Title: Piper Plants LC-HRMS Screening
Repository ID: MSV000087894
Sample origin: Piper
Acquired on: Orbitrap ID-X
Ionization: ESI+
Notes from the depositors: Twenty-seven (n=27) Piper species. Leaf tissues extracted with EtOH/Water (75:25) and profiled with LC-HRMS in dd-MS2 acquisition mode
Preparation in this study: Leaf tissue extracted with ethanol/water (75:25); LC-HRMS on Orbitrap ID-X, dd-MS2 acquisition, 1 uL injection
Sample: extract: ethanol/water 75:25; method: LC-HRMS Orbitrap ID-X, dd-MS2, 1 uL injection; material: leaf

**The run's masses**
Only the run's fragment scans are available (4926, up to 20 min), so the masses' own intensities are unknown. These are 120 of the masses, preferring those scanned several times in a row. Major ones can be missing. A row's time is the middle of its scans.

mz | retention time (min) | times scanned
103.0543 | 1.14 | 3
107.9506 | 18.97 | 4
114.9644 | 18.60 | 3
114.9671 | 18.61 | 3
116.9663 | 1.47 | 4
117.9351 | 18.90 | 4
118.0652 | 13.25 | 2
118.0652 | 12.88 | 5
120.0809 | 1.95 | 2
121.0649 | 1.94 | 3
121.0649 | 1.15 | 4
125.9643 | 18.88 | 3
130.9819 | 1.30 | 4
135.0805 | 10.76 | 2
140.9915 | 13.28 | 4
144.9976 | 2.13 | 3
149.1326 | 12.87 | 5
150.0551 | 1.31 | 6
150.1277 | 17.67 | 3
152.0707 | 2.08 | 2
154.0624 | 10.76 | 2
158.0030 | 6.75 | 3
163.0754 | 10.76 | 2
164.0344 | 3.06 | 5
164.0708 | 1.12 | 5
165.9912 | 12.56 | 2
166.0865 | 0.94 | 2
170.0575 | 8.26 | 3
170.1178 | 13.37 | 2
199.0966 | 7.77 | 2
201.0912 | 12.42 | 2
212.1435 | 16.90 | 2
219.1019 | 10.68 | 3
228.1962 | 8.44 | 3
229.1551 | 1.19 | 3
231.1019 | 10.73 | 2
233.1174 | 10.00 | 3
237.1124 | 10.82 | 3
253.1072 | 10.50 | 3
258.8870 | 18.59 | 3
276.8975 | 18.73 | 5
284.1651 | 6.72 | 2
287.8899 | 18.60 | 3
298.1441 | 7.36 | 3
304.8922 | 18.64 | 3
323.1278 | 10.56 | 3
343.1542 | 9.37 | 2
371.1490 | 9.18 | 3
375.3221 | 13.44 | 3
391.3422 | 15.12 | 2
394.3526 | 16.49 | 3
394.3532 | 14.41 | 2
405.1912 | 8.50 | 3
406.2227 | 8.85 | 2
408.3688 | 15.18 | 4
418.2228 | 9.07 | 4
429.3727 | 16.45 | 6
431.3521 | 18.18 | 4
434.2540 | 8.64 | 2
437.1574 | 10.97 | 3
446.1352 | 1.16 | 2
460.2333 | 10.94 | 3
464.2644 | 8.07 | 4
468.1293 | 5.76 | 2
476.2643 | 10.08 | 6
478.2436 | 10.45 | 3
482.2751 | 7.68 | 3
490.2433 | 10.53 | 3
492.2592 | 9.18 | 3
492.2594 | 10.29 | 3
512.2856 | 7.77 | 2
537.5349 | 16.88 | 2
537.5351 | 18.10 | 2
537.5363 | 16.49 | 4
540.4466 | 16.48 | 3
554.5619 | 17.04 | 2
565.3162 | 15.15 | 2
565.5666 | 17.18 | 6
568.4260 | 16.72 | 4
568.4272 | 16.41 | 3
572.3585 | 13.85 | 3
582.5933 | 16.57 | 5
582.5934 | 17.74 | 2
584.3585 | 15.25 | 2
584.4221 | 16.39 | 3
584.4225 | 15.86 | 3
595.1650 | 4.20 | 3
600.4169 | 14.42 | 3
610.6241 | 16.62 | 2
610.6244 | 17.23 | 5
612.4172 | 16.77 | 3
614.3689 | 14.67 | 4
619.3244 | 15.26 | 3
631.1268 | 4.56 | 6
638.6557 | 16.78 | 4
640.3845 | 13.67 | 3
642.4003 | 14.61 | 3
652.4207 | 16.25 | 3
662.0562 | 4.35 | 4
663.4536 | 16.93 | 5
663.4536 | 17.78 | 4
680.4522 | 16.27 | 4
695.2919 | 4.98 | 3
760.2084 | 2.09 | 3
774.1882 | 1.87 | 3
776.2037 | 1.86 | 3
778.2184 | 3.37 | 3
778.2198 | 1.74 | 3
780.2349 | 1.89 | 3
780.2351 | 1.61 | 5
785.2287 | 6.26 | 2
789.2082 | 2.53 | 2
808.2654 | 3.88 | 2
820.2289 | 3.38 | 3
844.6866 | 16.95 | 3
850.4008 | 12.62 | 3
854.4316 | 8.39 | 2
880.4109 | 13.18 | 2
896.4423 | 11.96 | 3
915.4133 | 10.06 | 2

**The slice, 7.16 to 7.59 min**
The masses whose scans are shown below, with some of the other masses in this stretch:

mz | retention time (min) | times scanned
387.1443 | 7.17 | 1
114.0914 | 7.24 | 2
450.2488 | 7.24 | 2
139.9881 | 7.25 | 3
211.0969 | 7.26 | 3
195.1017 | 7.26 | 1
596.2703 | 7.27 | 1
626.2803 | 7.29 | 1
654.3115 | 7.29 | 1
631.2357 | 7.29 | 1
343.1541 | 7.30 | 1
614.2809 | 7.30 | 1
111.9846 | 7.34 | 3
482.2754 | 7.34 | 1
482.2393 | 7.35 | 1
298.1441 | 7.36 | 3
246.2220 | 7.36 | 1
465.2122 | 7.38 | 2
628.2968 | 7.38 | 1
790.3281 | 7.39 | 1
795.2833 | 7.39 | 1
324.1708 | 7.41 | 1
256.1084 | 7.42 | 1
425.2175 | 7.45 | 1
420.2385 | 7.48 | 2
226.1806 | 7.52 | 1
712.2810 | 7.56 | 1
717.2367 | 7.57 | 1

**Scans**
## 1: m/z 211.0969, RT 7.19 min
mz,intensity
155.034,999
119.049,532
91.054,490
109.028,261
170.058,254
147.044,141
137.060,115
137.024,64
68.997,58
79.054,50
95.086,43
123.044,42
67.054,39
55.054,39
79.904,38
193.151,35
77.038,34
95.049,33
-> Likely formula C11H14O4 ([M+H]+, ion C11H15O4+). Confidence 0.98.
Peak assignments: 68.997 = C3HO2+ loss of C8H14O2 | 79.054 = C6H7+ loss of C5H8O4 | 91.054 = C7H7+ loss of C4H8O4 | 95.086 = C7H11+ loss of C4H4O4 | 109.028 = C6H5O2+ loss of C5H10O2 | 119.049 = C8H7O+ loss of C3H8O3 | 123.044 = C7H7O2+ loss of C4H8O2 | 137.024 = C7H5O3+ loss of C4H10O | 137.060 = C8H9O2+ loss of C3H6O2 | 147.044 = C9H7O2+ | 155.034 = C7H7O4+ loss of C4H8 | 170.058 = C8H10O4+•

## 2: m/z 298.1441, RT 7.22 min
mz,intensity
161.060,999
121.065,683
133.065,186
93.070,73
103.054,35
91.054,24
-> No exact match. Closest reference: n-trans-caffeoyltyramine, O=C(C=Cc1ccc(O)c(O)c1)NCCc1ccc(O)cc1 ([M+H]+ 300.1230), shifted by -1.9793 (+CH2 -O). So [M+H]+ of C18H19NO3. The scaffold is a hypothesis.
Peak assignments: 91.054 = C7H7+ | 93.070 = C7H9+ | 103.054 = C8H7+ loss of C10H13NO3 | 121.065 = C8H9O+ loss of C10H11NO2 | 133.065 = C9H9O+ loss of C9H11NO2 | 161.060 = C10H9O2+ loss of C8H11NO

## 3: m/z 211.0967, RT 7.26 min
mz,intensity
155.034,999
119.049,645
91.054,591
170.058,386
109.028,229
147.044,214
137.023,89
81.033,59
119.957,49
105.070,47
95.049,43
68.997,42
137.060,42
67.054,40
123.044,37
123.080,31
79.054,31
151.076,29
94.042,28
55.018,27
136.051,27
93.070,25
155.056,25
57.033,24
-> Composition C11H15O4+; not identified further. Confidence 1.00.
Peak assignments: 68.997 = C3HO2+ loss of C8H14O2 | 81.033 = C5H5O+ loss of C6H10O3 | 91.054 = C7H7+ loss of C4H8O4 | 95.049 = C6H7O+ loss of C5H8O3 | 105.070 = C8H9+ loss of C3H6O4 | 109.028 = C6H5O2+ loss of C5H10O2 | 119.049 = C8H7O+ loss of C3H8O3 | 137.023 = C7H5O3+ loss of C4H10O | 137.060 = C8H9O2+ loss of C3H6O2 | 147.044 = C9H7O2+ | 155.034 = C7H7O4+ loss of C4H8 | 170.058 = C8H10O4+•

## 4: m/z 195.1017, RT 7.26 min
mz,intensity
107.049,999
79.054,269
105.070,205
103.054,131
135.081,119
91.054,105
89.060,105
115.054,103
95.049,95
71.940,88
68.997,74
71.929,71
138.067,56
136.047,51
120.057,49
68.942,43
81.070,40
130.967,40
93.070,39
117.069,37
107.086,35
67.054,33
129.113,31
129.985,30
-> Likely formula C11H14O3 ([M+H]+, ion C11H15O3+). Confidence 0.93.
Peak assignments: 68.997 = C3HO2+ loss of C8H14O | 79.054 = C6H7+ loss of C5H8O3 | 81.070 = C6H9+ loss of C5H6O3 | 91.054 = C7H7+ loss of C4H8O3 | 95.049 = C6H7O+ loss of C5H8O2 | 103.054 = C8H7+ loss of C3H8O3 | 105.070 = C8H9+ loss of C3H6O3 | 107.049 = C7H7O+ loss of C4H8O2 | 115.054 = C9H7+ | 135.081 = C9H11O+ loss of C2H4O2
Candidates for C11H14O3 [M+H]+, with the chance of each: 2,6-Dimethoxy-4-(1-propenyl)phenol, CC=Cc1cc(OC)c(O)c(OC)c1, p=0.16 | 2,4-dimethoxy-6-[(E)-prop-1-enyl]phenol, CC=Cc1cc(OC)cc(OC)c1O, p=0.04 | other, p=0.80

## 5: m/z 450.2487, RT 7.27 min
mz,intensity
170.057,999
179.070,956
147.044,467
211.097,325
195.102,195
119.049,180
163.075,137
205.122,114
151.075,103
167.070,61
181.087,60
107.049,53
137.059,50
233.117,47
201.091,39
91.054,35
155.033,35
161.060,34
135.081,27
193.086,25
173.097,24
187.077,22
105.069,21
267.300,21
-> Likely formula C24H32O7 ([M+NH4]+, ion C24H36NO7+). Confidence 0.99.
Peak assignments: 107.049 = C7H7O+ | 119.049 = C8H7O+ | 137.059 = C8H9O2+ | 147.044 = C9H7O2+ | 151.075 = C9H11O2+ | 163.075 = C10H11O2+ | 167.070 = C9H11O3+ | 170.057 = C8H10O4+• | 179.070 = C10H11O3+ | 181.087 = C10H13O3+ | 195.102 = C11H15O3+ | 205.122 = C13H17O2+ | 211.097 = C11H15O4+ | 233.117 = C14H17O3+

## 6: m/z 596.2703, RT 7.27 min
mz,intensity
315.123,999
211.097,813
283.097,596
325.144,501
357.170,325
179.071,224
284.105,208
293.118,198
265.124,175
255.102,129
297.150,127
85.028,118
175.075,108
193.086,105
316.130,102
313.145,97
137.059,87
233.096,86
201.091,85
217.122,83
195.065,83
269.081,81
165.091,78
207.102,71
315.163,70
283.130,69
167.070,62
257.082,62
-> Tentative composition C29H42NO12+. Confidence 0.83.
Peak assignments: 85.028 = C4H5O2+ | 137.059 = C8H9O2+ | 165.091 = C10H13O2+ | 167.070 = C9H11O3+ | 175.075 = C11H11O2+ | 179.071 = C10H11O3+ | 193.086 = C11H13O3+ | 195.065 = C10H11O4+ | 201.091 = C13H13O2+ | 207.102 = C12H15O3+ | 211.097 = C11H15O4+ | 217.122 = C14H17O2+ | 233.096 = C17H13O+ | 255.102 = C16H15O3+ | 269.081 = C16H13O4+ | 284.105 = C17H16O4+• | 293.118 = C19H17O3+ | 315.123 = C18H19O5+ | 316.130 = C18H20O5+• | 325.144 = C20H21O4+ | 357.170 = C21H25O5+

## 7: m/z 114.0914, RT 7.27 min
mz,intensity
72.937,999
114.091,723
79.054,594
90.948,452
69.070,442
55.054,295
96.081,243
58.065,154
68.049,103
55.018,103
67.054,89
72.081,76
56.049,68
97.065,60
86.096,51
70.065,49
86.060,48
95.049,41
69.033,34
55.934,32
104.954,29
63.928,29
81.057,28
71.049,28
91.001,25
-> Likely formula C6H11NO ([M+H]+, ion C6H12NO+). Confidence 0.79.
Peak assignments: 55.018 = C3H3O+ loss of C3H9N | 55.054 = C4H7+ loss of C2H5NO | 56.049 = C3H6N+ loss of C3H6O | 58.065 = C3H8N+ loss of C3H4O | 67.054 = C5H7+ loss of CH5NO | 68.049 = C4H6N+ loss of C2H6O | 69.070 = C5H9+ loss of CH3NO | 70.065 = C4H8N+ loss of C2H4O | 72.081 = C4H10N+ loss of C2H2O | 79.054 = C6H7+ loss of H2O + NH3 | 86.060 = C4H8NO+ loss of C2H4 | 86.096 = C5H12N+ loss of CO | 96.081 = C6H10N+ loss of H2O | 97.065 = C6H9O+ loss of NH3 | 114.091 = precursor
Candidates, with the chance of each: Caprolactam, OC1=NCCCCC1 as [M+H]+, p=0.12 | Aminocaproic acid, NCCCCCC(=O)O as [M+H-H2O]+, p=0.04 | Leucine, CC(C)CC(N)C(=O)O as [M+H-H2O]+, p=0.04 | 3-iminohexan-2-one, CCCC(=N)C(C)=O as [M+H]+, p=0.03 | other, p=0.77

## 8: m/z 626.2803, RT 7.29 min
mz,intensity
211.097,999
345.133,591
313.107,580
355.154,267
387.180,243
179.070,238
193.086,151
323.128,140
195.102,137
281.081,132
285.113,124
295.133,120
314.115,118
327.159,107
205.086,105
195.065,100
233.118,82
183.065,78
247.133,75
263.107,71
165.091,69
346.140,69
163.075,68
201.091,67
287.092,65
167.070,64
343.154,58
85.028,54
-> Tentative composition C30H44NO13+. Confidence 0.57.
Peak assignments: 85.028 = C4H5O2+ | 163.075 = C10H11O2+ | 165.091 = C10H13O2+ | 167.070 = C9H11O3+ | 179.070 = C10H11O3+ | 183.065 = C9H11O4+ | 193.086 = C11H13O3+ | 195.065 = C10H11O4+ | 195.102 = C11H15O3+ | 201.091 = C13H13O2+ | 205.086 = C12H13O3+ | 211.097 = C11H15O4+ | 233.118 = C14H17O3+ | 247.133 = C15H19O3+ | 263.107 = C18H15O2+ | 281.081 = C17H13O4+ | 285.113 = C17H17O4+ | 295.133 = C19H19O3+ | 313.107 = C18H17O5+ | 314.115 = C18H18O5+• | 323.128 = C20H19O4+ | 327.159 = C20H23O4+ | 343.154 = C20H23O5+ | 345.133 = C19H21O6+ | 355.154 = C21H23O5+ | 387.180 = C22H27O6+

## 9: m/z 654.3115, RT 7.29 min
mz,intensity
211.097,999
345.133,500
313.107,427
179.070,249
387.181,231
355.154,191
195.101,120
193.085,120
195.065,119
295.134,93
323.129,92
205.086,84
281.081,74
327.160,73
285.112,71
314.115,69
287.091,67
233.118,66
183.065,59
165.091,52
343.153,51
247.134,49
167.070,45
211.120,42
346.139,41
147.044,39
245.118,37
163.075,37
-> Small ions: 165.091 C10H13O2+. Candidate ion formulas, none certain: C32H48NO13+ 0.28.

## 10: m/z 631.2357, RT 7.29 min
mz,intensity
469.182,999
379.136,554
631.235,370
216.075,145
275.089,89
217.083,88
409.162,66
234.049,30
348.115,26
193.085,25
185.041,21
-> Likely formula C30H40O13 ([M+Na]+, ion C30H40NaO13+). Confidence 0.95.
Peak assignments: 216.075 = C11H13NaO3+• | 217.083 = C11H14NaO3+ | 275.089 = C13H16NaO5+ | 379.136 = C17H24NaO8+ | 409.162 = C22H26NaO6+ | 469.182 = C24H30NaO8+ loss of C6H10O5 | 631.235 = precursor

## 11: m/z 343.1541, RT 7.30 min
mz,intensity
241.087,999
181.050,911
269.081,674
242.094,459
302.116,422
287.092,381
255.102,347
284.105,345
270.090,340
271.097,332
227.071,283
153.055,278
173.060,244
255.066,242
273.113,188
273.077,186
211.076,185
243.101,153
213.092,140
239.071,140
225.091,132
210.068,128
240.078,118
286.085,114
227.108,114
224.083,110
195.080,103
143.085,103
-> Composition C20H23O5+; not identified further. Confidence 1.00.
Peak assignments: 143.085 = C11H11+ | 153.055 = C8H9O3+ loss of C12H14O2 | 173.060 = C11H9O2+ loss of C9H14O3 | 181.050 = C9H9O4+ loss of C11H14O | 195.080 = C14H11O+ loss of C6H12O4 | 210.068 = C14H10O2+• | 211.076 = C14H11O2+ loss of C6H12O3 | 224.083 = C15H12O2+• | 225.091 = C15H13O2+ loss of C5H10O3 | 227.071 = C14H11O3+ loss of C6H12O2 | 239.071 = C15H11O3+ loss of C5H12O2 | 240.078 = C15H12O3+• | 241.087 = C15H13O3+ loss of C5H10O2 | 242.094 = C15H14O3+• | 243.101 = C15H15O3+ loss of C5H8O2 | 255.066 = C15H11O4+ loss of C5H12O | 255.102 = C16H15O3+ loss of C4H8O2 | 269.081 = C16H13O4+ loss of C4H10O | 271.097 = C16H15O4+ loss of C4H8O | 287.092 = C16H15O5+ loss of C4H8

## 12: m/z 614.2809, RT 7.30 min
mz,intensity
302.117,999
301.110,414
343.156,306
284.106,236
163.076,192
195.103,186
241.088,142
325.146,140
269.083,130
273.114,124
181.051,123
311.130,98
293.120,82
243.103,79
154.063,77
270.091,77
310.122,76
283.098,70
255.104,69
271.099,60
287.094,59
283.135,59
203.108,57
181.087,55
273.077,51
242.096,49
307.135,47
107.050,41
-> Tentative composition C29H44NO13+. Confidence 0.59.
Peak assignments: 107.050 = C7H7O+ | 241.088 = C18H11N+• | 242.096 = C18H12N+ | 269.083 = C19H11NO+• | 270.091 = C19H12NO+ | 273.114 = C19H15NO+• | 284.106 = C20H14NO+ | 301.110 = C20H15NO2+• | 302.117 = C20H16NO2+ | 310.122 = C22H16NO+ | 325.146 = C23H19NO+•

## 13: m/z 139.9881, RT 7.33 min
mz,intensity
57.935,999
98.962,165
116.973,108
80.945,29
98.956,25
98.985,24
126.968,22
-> Likely inorganic or metal-containing ion. Confidence 0.80.

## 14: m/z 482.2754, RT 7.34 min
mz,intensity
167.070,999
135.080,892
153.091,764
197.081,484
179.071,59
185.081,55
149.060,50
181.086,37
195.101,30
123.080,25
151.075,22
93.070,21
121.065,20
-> Candidate ion formulas, none certain: C25H40NO8+ 0.87. If C25H40NO8+: peaks explained: 197.081 C10H13O4+, 185.081 C9H13O4+, 179.071 C10H11O3+, 167.070 C9H11O3+, 153.091 C9H13O2+, 149.060 C9H9O2+, 135.080 C9H11O+.

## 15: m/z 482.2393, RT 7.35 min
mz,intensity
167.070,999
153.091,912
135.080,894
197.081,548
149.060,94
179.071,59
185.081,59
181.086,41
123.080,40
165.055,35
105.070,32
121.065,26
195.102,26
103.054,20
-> Tentative composition C24H36NO9+. Another ion of the same compound would help confirm this. Confidence 0.86.
Peak assignments: 123.080 = C8H11O+ | 135.080 = C9H11O+ | 149.060 = C9H9O2+ | 153.091 = C9H13O2+ | 167.070 = C9H11O3+ | 179.071 = C10H11O3+ | 181.086 = C10H13O3+ | 185.081 = C9H13O4+ | 197.081 = C10H13O4+

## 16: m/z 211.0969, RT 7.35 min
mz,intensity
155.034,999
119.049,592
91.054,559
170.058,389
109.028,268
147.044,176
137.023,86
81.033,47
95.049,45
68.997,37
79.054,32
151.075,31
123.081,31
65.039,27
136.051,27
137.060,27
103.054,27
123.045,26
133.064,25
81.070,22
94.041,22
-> Composition C11H15O4+; not identified further. Confidence 1.00.
Peak assignments: 81.033 = C5H5O+ loss of C6H10O3 | 91.054 = C7H7+ loss of C4H8O4 | 95.049 = C6H7O+ loss of C5H8O3 | 109.028 = C6H5O2+ loss of C5H10O2 | 119.049 = C8H7O+ loss of C3H8O3 | 137.023 = C7H5O3+ loss of C4H10O | 147.044 = C9H7O2+ | 155.034 = C7H7O4+ loss of C4H8 | 170.058 = C8H10O4+•

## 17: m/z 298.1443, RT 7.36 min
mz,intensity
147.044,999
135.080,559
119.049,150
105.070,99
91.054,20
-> Composition C18H20NO3+; not identified further. Confidence 1.00.
Peak assignments: 105.070 = C8H9+ loss of C10H11NO3 | 119.049 = C8H7O+ loss of C10H13NO2 | 135.080 = C9H11O+ loss of C9H9NO2 | 147.044 = C9H7O2+ loss of C9H13NO

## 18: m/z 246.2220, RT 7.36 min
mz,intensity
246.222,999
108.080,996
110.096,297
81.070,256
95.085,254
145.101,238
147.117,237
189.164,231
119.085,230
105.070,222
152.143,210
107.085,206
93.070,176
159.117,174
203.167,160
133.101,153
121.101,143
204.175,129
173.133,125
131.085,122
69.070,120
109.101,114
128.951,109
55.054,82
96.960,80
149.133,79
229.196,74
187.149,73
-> Composition C17H28N+; not identified further. Confidence 0.99.
Peak assignments: 55.054 = C4H7+ loss of C13H21N | 69.070 = C5H9+ loss of C12H19N | 81.070 = C6H9+ loss of C11H19N | 93.070 = C7H9+ loss of C10H19N | 95.085 = C7H11+ loss of C10H17N | 105.070 = C8H9+ loss of C9H19N | 107.085 = C8H11+ loss of C9H17N | 108.080 = C7H10N+ loss of C10H18 | 109.101 = C8H13+ loss of C9H15N | 110.096 = C7H12N+ loss of C10H16 | 119.085 = C9H11+ loss of C8H17N | 121.101 = C9H13+ loss of C8H15N | 131.085 = C10H11+ loss of C7H17N | 133.101 = C10H13+ loss of C7H15N | 145.101 = C11H13+ loss of C6H15N | 147.117 = C11H15+ loss of C6H13N | 149.133 = C11H17+ loss of C6H11N | 152.143 = C10H18N+ loss of C7H10 | 159.117 = C12H15+ loss of C5H13N | 173.133 = C13H17+ loss of C4H11N | 187.149 = C14H19+ loss of C3H9N | 189.164 = C14H21+ loss of C3H7N | 203.167 = C14H21N+• | 204.175 = C14H22N+ loss of C3H6 | 246.222 = precursor

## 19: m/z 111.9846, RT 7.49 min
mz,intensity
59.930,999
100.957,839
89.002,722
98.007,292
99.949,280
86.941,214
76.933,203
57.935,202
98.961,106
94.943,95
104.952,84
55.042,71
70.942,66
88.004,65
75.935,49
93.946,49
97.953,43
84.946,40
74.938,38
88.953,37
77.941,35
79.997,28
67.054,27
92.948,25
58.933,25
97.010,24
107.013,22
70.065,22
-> Likely inorganic or metal-containing ion. Confidence 0.80.

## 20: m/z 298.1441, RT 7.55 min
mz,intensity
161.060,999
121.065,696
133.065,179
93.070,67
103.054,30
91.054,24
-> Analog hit: n-trans-caffeoyltyramine | O=C(C=Cc1ccc(O)c(O)c1)NCCc1ccc(O)cc1 | [M+H]+ | delta -1.9793 | +CH2 -O. Likely C18H19NO3, observed as [M+H]+. The formula is firmer than the structure.
Peak assignments: 91.054 = C7H7+ | 93.070 = C7H9+ | 103.054 = C8H7+ loss of C10H13NO3 | 121.065 = C8H9O+ loss of C10H11NO2 | 133.065 = C9H9O+ loss of C9H11NO2 | 161.060 = C10H9O2+ loss of C8H11NO

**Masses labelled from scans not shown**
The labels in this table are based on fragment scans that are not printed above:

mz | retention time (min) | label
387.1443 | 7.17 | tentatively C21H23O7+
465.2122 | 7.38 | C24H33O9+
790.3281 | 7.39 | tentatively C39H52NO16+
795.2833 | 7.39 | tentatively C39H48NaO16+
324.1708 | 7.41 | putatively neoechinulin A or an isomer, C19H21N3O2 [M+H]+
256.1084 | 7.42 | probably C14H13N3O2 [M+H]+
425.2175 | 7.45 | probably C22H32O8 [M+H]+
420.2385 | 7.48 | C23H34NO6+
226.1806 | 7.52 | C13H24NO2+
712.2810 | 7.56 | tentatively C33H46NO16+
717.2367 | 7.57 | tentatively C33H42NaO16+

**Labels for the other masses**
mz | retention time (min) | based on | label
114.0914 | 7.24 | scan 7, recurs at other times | probably C6H11NO [M+H]+ (perhaps background, or a peak's tail)
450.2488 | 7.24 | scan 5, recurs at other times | probably C24H32O7 [M+NH4]+ (perhaps background, or a peak's tail)
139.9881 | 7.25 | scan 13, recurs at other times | probably an inorganic or metal-containing ion (perhaps background, or a peak's tail)
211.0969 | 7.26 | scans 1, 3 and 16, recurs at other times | probably C11H14O4 [M+H]+ (perhaps background, or a peak's tail)
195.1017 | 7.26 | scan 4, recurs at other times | probably C11H14O3 [M+H]+ (perhaps background, or a peak's tail)
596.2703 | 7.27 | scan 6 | tentatively C29H42NO12+
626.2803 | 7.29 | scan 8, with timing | probably [M+NH4]+ of the molecule that gives 631.2357 (C30H40O13)
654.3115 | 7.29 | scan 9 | no label
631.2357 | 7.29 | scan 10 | probably C30H40O13 [M+Na]+
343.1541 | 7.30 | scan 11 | C20H23O5+
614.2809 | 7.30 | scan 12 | tentatively C29H44NO13+
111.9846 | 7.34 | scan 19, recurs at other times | probably an inorganic or metal-containing ion (perhaps background, or a peak's tail)
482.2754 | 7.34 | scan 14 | no label
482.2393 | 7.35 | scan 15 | tentatively C24H36NO9+
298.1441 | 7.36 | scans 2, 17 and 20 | probably C18H19NO3 [M+H]+
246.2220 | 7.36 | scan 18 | C17H28N+
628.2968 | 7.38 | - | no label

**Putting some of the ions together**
- At 7.29 min, 2 masses probably come from one molecule, C30H40O13: 631.2357 [M+Na]+ and 626.2803 [M+NH4]+.